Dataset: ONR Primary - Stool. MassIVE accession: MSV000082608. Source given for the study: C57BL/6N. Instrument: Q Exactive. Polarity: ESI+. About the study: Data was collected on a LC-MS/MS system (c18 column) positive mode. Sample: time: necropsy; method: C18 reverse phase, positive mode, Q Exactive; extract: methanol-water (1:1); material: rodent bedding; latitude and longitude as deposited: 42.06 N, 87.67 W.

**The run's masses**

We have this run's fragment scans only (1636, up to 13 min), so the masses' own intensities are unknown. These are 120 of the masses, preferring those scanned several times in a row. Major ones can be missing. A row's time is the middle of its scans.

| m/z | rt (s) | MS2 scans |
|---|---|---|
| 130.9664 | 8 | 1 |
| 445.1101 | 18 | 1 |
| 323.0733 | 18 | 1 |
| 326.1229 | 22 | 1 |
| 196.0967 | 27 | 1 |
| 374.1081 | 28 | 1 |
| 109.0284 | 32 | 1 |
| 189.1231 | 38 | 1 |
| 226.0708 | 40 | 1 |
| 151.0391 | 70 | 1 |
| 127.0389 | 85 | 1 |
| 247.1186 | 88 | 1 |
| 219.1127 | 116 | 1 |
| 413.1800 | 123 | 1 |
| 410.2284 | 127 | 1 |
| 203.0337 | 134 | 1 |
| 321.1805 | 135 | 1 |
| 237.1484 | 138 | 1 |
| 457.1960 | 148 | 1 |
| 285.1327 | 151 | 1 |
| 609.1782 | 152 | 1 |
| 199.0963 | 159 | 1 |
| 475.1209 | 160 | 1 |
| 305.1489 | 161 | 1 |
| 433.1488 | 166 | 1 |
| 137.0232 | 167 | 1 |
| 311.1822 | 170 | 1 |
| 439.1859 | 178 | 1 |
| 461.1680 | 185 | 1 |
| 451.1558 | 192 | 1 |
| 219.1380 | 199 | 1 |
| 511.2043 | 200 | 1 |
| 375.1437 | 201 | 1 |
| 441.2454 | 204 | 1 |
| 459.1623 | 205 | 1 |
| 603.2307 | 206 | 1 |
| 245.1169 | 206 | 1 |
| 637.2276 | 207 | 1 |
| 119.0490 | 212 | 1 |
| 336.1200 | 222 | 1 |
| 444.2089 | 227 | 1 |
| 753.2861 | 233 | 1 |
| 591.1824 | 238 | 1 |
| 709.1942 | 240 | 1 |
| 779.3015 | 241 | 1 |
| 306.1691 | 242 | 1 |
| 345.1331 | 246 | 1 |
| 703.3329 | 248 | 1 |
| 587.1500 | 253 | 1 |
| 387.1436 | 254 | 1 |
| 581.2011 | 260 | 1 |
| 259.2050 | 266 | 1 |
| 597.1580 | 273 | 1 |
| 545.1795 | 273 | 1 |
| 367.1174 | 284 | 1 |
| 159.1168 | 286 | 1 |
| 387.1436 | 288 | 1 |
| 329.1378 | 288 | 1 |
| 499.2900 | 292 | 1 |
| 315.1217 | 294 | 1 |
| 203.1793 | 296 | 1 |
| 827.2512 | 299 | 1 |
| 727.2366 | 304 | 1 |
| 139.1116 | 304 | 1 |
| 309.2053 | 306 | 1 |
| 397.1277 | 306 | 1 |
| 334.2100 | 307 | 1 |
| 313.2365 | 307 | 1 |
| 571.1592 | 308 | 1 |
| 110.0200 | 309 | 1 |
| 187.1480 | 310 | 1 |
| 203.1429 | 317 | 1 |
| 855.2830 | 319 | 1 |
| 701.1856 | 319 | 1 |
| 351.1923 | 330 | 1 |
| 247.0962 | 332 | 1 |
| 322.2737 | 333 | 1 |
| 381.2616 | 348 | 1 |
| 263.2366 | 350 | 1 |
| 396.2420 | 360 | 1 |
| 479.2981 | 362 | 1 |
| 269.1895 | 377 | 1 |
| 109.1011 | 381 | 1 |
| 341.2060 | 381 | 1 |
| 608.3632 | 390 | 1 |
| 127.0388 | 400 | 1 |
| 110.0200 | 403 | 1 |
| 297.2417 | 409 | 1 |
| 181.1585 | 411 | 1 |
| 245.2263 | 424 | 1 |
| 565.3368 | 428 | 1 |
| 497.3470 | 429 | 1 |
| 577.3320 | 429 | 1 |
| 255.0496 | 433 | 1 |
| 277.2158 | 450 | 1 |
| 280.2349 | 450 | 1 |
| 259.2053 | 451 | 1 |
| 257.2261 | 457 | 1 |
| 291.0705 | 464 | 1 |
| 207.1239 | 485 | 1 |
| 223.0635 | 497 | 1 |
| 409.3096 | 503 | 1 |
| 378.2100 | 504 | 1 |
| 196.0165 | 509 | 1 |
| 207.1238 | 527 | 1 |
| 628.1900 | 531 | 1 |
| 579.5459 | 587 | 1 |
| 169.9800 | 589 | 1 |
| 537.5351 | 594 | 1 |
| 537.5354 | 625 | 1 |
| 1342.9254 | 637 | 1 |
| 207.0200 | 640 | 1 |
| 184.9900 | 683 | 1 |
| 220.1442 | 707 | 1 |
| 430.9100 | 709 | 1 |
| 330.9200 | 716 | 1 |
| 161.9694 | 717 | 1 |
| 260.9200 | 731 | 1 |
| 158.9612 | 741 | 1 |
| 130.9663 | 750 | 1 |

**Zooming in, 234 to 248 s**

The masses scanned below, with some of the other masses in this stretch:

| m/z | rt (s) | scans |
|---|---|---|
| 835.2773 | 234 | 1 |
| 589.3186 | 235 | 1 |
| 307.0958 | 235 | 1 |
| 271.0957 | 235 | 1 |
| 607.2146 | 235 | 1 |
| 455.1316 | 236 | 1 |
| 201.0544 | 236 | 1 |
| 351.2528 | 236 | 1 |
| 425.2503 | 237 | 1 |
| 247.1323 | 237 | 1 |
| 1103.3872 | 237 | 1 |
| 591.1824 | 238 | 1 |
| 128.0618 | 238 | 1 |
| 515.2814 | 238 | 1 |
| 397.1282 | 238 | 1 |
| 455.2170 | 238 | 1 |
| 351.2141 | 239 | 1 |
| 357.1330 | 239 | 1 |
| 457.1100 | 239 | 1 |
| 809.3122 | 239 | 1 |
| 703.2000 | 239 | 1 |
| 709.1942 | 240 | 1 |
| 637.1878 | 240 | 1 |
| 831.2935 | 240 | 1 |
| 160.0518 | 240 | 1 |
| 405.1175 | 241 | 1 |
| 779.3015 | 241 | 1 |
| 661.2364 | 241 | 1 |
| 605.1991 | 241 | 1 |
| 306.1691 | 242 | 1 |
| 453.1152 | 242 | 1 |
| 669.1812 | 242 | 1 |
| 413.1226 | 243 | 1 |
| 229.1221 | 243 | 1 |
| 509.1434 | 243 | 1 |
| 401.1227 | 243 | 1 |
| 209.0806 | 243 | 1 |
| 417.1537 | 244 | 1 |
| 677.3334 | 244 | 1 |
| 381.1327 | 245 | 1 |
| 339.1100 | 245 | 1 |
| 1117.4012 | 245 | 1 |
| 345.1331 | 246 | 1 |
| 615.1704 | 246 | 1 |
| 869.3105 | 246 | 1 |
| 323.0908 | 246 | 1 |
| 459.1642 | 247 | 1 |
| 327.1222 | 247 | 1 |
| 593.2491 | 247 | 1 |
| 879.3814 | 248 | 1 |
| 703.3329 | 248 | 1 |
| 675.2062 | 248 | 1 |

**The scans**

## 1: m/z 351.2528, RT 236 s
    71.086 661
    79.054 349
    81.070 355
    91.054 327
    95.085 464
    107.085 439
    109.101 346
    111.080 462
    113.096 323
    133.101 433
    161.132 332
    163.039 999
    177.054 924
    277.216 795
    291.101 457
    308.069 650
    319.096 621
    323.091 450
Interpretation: Tentative composition C21H35O4+.
Peaks: 71.086 = C5H11+; 79.054 = C6H7+; 81.070 = C6H9+; 91.054 = C7H7+; 95.085 = C7H11+; 107.085 = C8H11+; 109.101 = C8H13+; 111.080 = C7H11O+; 113.096 = C7H13O+; 133.101 = C10H13+; 161.132 = C12H17+; 163.039 = C9H7O3+; 177.054 = C10H9O3+; 277.216 = C18H29O2+ loss of C3H6O2

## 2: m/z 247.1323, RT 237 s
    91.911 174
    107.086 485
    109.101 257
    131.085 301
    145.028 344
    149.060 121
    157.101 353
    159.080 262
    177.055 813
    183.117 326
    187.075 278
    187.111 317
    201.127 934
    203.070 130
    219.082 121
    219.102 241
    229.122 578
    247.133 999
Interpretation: Ion formula C15H19O3+; adduct and structure open.
Peaks: 107.086 = C8H11+; 109.101 = C8H13+; 131.085 = C10H11+; 145.028 = C9H5O2+; 149.060 = C9H9O2+ loss of C6H10O; 157.101 = C12H13+ loss of C3H6O3; 159.080 = C11H11O+ loss of C4H8O2; 177.055 = C10H9O3+ loss of C5H10; 183.117 = C14H15+ loss of CH2O2 + H2O; 187.075 = C12H11O2+ loss of C3H8O; 187.111 = C13H15O+ loss of C2H4O2; 201.127 = C14H17O+ loss of CH2O2; 203.070 = C12H11O3+ loss of C3H8; 219.102 = C13H15O3+ loss of C2H4; 229.122 = C15H17O2+ loss of H2O; 247.133 = precursor

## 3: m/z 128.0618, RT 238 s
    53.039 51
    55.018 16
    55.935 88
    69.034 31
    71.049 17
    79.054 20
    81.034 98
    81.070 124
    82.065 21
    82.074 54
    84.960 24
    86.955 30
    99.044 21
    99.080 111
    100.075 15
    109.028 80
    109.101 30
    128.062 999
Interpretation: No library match. No formula scored well. Fragments with one fitting formula: 53.039 C4H5+.

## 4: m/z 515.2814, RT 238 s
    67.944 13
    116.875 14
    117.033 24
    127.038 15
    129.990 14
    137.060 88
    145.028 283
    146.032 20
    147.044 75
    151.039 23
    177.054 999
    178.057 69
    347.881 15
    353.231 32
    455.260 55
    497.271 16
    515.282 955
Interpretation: Likely formula C24H44O10 ([M+Na]+, ion C24H44NaO10+).
Peaks: 137.060 = C8H9O2+; 145.028 = C9H5O2+; 147.044 = C9H7O2+; 177.054 = C10H9O3+; 455.260 = C22H40NaO8+ loss of C2H4O2; 515.282 = precursor

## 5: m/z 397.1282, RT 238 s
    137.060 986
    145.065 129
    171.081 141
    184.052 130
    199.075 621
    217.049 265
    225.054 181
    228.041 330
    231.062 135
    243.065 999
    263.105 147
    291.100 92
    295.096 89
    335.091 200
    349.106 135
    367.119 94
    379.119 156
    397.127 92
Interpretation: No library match. Formula candidates: C22H21O7+ 0.77. Under C22H21O7+: fragment formulas: 379.119 C22H19O6+, 367.119 C21H19O6+, 349.106 C21H17O5+, 335.091 C20H15O5+, 295.096 C18H15O4+, 263.105 C18H15O2+, 243.065 C14H11O4+, 225.054 C14H9O3+, 217.049 C12H9O4+, 199.075 C13H11O2+, 171.081 C12H11O+, 145.065 C10H9O+, 137.060 C8H9O2+. Losses from the precursor: H2O to 379.119.

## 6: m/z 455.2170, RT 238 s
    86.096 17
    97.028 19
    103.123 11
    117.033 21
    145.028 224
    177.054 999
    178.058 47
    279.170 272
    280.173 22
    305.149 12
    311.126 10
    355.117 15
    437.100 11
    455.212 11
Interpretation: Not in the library, but it fragments like Diferuloyl putrescine (COc1cc(C=CC(=O)NCCCCNC(=O)C=Cc2ccc(O)c(OC)c2)ccc1O) offset by +14.0157 = +CH2. So [M+H]+ of C25H30N2O6. Reads as one more CH2 (methylated form or homolog). The scaffold is a hypothesis.
Peaks: 117.033 = C8H5O+; 145.028 = C9H5O2+; 177.054 = C10H9O3+; 279.170 = C15H23N2O3+; 305.149 = C16H21N2O4+; 455.212 = precursor

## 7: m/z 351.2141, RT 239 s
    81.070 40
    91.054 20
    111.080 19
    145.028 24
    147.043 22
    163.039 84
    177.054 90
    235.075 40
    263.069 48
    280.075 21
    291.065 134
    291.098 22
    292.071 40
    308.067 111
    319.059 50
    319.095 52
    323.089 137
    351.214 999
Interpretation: Tentative composition C18H32NaO5+. The call may need more than this one scan.

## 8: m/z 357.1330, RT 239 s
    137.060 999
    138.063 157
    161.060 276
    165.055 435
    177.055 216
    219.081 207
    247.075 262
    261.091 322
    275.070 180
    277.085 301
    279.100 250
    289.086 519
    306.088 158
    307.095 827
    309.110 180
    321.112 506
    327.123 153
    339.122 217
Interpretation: Likely formula C20H20O6 ([M+H]+, ion C20H21O6+).
Structure candidates for C20H20O6 [M+H]+, most likely first: Balanophonin, COc1cc(C2Oc3c(OC)cc(C=CC=O)cc3C2CO)ccc1O 0.43; COc1cc2c(cc1O)-c1c(OC)cc(C=CC=O)cc1C(CO)C2O 0.04; something else 0.53
Peaks: 137.060 = C8H9O2+; 161.060 = C10H9O2+; 165.055 = C9H9O3+; 177.055 = C10H9O3+; 219.081 = C16H11O+; 247.075 = C17H11O2+; 261.091 = C18H13O2+; 275.070 = C18H11O3+; 277.085 = C18H13O3+; 289.086 = C19H13O3+; 306.088 = C19H14O4+•; 307.095 = C19H15O4+; 321.112 = C20H17O4+ loss of 2 H2O; 327.123 = C19H19O5+ loss of CH2O; 339.122 = C20H19O5+ loss of H2O

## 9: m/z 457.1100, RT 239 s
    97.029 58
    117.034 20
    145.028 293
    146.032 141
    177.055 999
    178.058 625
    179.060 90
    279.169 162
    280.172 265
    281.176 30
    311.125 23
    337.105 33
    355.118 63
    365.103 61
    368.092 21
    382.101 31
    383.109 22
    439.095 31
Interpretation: Tentative composition C21H22NaO10+.
Peaks: 97.029 = C5H5O2+; 145.028 = C9H5O2+; 177.055 = C10H9O3+; 355.118 = C20H19O6+; 365.103 = C21H17O6+

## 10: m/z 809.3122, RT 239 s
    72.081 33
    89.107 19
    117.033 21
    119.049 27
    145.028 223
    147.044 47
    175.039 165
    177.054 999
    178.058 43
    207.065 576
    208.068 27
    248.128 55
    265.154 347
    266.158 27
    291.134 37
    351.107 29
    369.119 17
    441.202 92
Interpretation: Tentative composition C41H49N2O15+.
Peaks: 145.028 = C9H5O2+; 147.044 = C9H7O2+; 175.039 = C10H7O3+; 177.054 = C10H9O3+; 207.065 = C11H11O4+; 248.128 = C14H18NO3+; 265.154 = C14H21N2O3+; 441.202 = C24H29N2O6+

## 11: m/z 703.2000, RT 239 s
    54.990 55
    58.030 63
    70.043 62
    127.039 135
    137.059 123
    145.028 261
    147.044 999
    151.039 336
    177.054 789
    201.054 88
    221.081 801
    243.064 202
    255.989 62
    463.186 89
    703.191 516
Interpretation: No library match. Formula candidates: C29H39N2O16S+ 0.52. Under C29H39N2O16S+: fragments: 463.186 C26H27N2O6+, 221.081 C12H13O4+, 177.054 C10H9O3+, 151.039 C8H7O3+, 147.044 C9H7O2+, 145.028 C9H5O2+, 137.059 C8H9O2+, 127.039 C6H7O3+.

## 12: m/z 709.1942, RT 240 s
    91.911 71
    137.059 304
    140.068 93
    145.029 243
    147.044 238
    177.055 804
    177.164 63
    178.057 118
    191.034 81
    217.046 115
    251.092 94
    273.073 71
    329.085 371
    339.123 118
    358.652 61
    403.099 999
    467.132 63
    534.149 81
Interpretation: Likely formula C30H38O18 ([M+Na]+, ion C30H38NaO18+). A better scan would help confirm this.
Structure candidates for C30H38O18 [M+Na]+, most likely first: COc1cc(C=CC(=O)OC2C(O)C(CO)OC2(COC(C)=O)OC2OC(COC(C)=O)C(O)C(OC(C)=O)C2OC(C)=O)ccc1O 0.15; COc1cc(C=CC(=O)OCC2OC(COC(C)=O)(OC3OC(COC(C)=O)C(OC(C)=O)C(O)C3OC(C)=O)C(O)C2O)ccc1O 0.14; something else 0.71
Peaks: 137.059 = C8H9O2+; 145.029 = C9H5O2+; 147.044 = C9H7O2+; 177.055 = C10H9O3+; 177.164 = C13H21+; 191.034 = C10H7O4+; 217.046 = C10H10NaO4+; 251.092 = C13H15O5+; 273.073 = C13H14NaO5+; 329.085 = C12H18NaO9+; 339.123 = C20H19O5+; 403.099 = C18H20NaO9+; 467.132 = C23H24NaO9+

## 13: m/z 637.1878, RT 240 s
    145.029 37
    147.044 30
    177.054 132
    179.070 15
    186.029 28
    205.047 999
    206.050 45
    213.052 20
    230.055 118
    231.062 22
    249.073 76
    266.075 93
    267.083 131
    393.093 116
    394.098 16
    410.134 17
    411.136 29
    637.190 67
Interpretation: Likely formula C31H34O13 ([M+Na]+, ion C31H34NaO13+).
Peaks: 177.054 = C10H9O3+; 205.047 = C9H10NaO4+; 230.055 = C11H11NaO4+•; 249.073 = C11H14NaO5+; 267.083 = C11H16NaO6+; 393.093 = C20H18NaO7+; 637.190 = precursor

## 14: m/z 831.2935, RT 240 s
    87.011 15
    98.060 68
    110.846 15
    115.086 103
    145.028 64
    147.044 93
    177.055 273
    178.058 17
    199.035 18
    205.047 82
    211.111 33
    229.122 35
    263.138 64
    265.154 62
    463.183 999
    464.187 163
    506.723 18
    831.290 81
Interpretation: Tentative composition C41H48N2NaO15+. This ion alone may not settle the call.
Peaks: 98.060 = C5H8NO+; 115.086 = C5H11N2O+; 145.028 = C9H5O2+; 147.044 = C9H7O2+; 177.055 = C10H9O3+; 205.047 = C9H10NaO4+; 263.138 = C14H19N2O3+; 265.154 = C14H21N2O3+; 463.183 = C24H28N2NaO6+; 831.290 = precursor

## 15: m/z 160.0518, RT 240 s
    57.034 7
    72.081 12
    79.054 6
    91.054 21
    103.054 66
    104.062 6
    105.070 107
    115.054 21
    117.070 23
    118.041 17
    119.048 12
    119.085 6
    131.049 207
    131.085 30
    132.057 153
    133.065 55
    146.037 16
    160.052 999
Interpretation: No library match. No formula scored well. Losses from the precursor: CO to 132.057. Fragments with one fitting formula: 115.054 C9H7+, 103.054 C8H7+, 91.054 C7H7+, 72.081 C4H10N+.

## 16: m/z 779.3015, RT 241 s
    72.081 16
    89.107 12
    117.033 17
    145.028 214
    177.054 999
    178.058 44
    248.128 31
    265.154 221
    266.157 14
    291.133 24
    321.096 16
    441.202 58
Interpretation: Likely formula C40H46N2O14 ([M+H]+, ion C40H47N2O14+). Class: Cinnamic acids and derivatives.
Peaks: 145.028 = C9H5O2+; 177.054 = C10H9O3+; 265.154 = C14H21N2O3+; 441.202 = C24H29N2O6+

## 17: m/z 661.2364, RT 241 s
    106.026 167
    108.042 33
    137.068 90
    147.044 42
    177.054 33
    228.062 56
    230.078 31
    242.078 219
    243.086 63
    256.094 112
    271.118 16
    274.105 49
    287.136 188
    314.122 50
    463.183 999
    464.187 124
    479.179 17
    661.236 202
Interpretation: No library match. Formula candidates: C33H38N2NaO11+ 0.11.

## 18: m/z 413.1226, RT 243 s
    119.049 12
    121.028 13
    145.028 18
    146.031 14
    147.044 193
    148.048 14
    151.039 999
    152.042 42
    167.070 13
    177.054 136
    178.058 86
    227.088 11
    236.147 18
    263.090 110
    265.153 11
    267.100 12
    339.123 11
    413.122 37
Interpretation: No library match. No formula scored well.

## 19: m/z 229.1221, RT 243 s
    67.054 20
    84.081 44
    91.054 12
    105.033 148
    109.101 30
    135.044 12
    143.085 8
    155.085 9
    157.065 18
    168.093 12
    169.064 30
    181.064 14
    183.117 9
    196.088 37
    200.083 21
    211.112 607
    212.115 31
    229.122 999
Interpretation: Ion formula C15H17O2+; adduct and structure open.
Peaks: 105.033 = C7H5O+; 109.101 = C8H13+; 169.064 = C12H9O+ loss of C3H8O; 211.112 = C15H15O+ loss of H2O; 229.122 = precursor

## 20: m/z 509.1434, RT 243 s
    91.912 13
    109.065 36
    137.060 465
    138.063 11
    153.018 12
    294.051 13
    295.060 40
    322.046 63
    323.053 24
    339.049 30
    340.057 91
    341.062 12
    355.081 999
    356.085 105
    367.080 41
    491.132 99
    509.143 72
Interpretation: Likely formula C27H24O10 ([M+H]+, ion C27H25O10+).
Structure candidates for C27H24O10 [M+H]+, most likely first: COc1cc(C2c3c(cc(OC)c(O)c3OC)-c3oc4cc(O)cc(O)c4c(=O)c3C2CO)ccc1O 0.15; something else 0.85
Peaks: 137.060 = C8H9O2+; 295.060 = C17H11O5+; 355.081 = C19H15O7+; 367.080 = C20H15O7+; 491.132 = C27H23O9+ loss of H2O; 509.143 = precursor

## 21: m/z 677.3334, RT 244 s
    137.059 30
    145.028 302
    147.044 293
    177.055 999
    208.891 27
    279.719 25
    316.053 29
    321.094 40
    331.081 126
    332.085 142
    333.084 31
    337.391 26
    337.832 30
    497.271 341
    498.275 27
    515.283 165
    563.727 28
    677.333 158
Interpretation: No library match. No formula scored well. Losses from the precursor: C6H10O5 to 515.283, C6H12O6 to 497.271.

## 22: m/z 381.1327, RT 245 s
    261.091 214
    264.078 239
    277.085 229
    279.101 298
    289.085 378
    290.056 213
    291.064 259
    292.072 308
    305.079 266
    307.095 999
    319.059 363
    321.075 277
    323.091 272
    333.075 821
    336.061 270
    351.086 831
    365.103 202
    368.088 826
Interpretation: Likely formula C22H20O6 ([M+H]+, ion C22H21O6+).
Structure candidates for C22H20O6 [M+H]+, most likely first: 4,5-Dimethoxycandidusin A, COc1cc2oc3c(OC)c(-c4ccc(O)cc4)cc(OC)c3c2cc1OC 0.22; something else 0.78
Peaks: 261.091 = C18H13O2+; 264.078 = C17H12O3+•; 277.085 = C18H13O3+; 279.101 = C18H15O3+; 289.085 = C19H13O3+ loss of C3H8O3; 290.056 = C18H10O4+•; 291.064 = C18H11O4+ loss of C4H10O2; 292.072 = C18H12O4+•; 307.095 = C19H15O4+ loss of C3H6O2; 319.059 = C19H11O5+; 321.075 = C19H13O5+ loss of C3H8O; 323.091 = C19H15O5+ loss of C3H6O; 333.075 = C20H13O5+; 351.086 = C20H15O6+ loss of C2H6

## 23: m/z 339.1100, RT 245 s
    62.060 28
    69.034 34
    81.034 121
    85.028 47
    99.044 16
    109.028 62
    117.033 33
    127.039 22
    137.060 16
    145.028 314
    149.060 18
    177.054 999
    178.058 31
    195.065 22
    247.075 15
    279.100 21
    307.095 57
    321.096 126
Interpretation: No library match. Formula candidates: C20H16N2NaO2+ 0.11. Fragments with one fitting formula: 109.028 C6H5O2+, 81.034 C5H5O+.

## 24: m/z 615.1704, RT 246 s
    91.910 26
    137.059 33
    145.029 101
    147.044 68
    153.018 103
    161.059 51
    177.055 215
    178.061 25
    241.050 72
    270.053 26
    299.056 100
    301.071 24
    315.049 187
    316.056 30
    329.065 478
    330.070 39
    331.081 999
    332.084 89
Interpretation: Tentative composition C30H31O14+.
Peaks: 145.029 = C9H5O2+; 147.044 = C9H7O2+; 153.018 = C7H5O4+; 161.059 = C10H9O2+; 177.055 = C10H9O3+; 241.050 = C14H9O4+; 299.056 = C16H11O6+; 315.049 = C16H11O7+; 329.065 = C17H13O7+; 331.081 = C17H15O7+

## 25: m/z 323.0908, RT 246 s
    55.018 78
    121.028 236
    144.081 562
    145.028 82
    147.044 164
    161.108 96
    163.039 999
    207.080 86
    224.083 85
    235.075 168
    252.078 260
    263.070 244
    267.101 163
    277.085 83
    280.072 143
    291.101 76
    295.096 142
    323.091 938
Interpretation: Tentative composition C19H15O5+.
Structure candidates for C19H14O5 [M+H]+, most likely first: Floricolin P, COC1=C(c2ccccc2O)C(=O)C=C(c2ccc(O)cc2)C1=O 0.36; something else 0.64
Peaks: 55.018 = C3H3O+; 121.028 = C7H5O2+; 145.028 = C9H5O2+; 147.044 = C9H7O2+; 163.039 = C9H7O3+; 207.080 = C15H11O+; 235.075 = C16H11O2+ loss of C3H4O3; 252.078 = C16H12O3+•; 263.070 = C17H11O3+ loss of C2H4O2; 267.101 = C17H15O3+ loss of C2O2; 277.085 = C18H13O3+ loss of CH2O2; 280.072 = C17H12O4+•; 295.096 = C18H15O4+ loss of CO; 323.091 = precursor

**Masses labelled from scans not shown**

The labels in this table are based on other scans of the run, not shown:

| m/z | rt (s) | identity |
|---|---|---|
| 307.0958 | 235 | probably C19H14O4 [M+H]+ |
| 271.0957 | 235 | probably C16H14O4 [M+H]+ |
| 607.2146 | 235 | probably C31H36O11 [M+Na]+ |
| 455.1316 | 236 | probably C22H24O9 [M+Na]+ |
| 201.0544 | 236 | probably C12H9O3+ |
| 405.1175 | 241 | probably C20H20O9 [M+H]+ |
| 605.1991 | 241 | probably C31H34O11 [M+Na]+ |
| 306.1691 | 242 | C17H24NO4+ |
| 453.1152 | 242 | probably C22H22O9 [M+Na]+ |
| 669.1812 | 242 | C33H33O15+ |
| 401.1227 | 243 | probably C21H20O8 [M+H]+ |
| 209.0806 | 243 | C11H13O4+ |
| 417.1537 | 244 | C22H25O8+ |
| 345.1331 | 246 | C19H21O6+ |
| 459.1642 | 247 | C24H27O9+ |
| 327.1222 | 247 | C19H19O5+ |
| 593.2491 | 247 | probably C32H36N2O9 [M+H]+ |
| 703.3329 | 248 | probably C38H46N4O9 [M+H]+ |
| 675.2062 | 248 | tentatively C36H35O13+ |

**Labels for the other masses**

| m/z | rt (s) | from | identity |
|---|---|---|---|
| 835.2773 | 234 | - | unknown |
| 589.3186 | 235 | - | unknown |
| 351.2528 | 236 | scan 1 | tentatively C21H35O4+ |
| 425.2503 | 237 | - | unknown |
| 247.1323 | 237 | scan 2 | C15H19O3+ |
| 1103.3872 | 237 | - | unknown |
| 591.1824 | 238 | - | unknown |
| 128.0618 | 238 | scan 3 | unknown |
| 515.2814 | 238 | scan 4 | probably C24H44O10 [M+Na]+ |
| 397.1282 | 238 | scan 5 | unknown |
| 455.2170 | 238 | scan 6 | probably C25H30N2O6 [M+H]+ |
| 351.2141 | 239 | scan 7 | tentatively C18H32NaO5+ |
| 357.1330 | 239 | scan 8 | probably C20H20O6 [M+H]+ |
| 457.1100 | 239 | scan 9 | tentatively C21H22NaO10+ |
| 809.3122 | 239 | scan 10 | tentatively C41H49N2O15+ |
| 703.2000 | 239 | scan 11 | unknown |
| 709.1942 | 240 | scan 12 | probably C30H38O18 [M+Na]+ |
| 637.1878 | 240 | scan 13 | probably C31H34O13 [M+Na]+ |
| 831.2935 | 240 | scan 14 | tentatively C41H48N2NaO15+ |
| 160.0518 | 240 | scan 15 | unknown |
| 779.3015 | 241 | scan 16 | probably C40H46N2O14 [M+H]+ |
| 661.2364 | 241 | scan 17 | unknown |
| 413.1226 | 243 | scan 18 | unknown |
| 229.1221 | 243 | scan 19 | C15H17O2+ |
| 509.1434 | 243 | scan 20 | probably C27H24O10 [M+H]+ |
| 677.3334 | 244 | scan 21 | unknown |
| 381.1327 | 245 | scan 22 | probably C22H20O6 [M+H]+ |
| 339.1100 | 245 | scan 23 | unknown |
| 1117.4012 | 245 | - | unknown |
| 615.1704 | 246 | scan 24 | tentatively C30H31O14+ |
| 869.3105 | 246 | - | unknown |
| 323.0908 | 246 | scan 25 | tentatively C19H15O5+ |
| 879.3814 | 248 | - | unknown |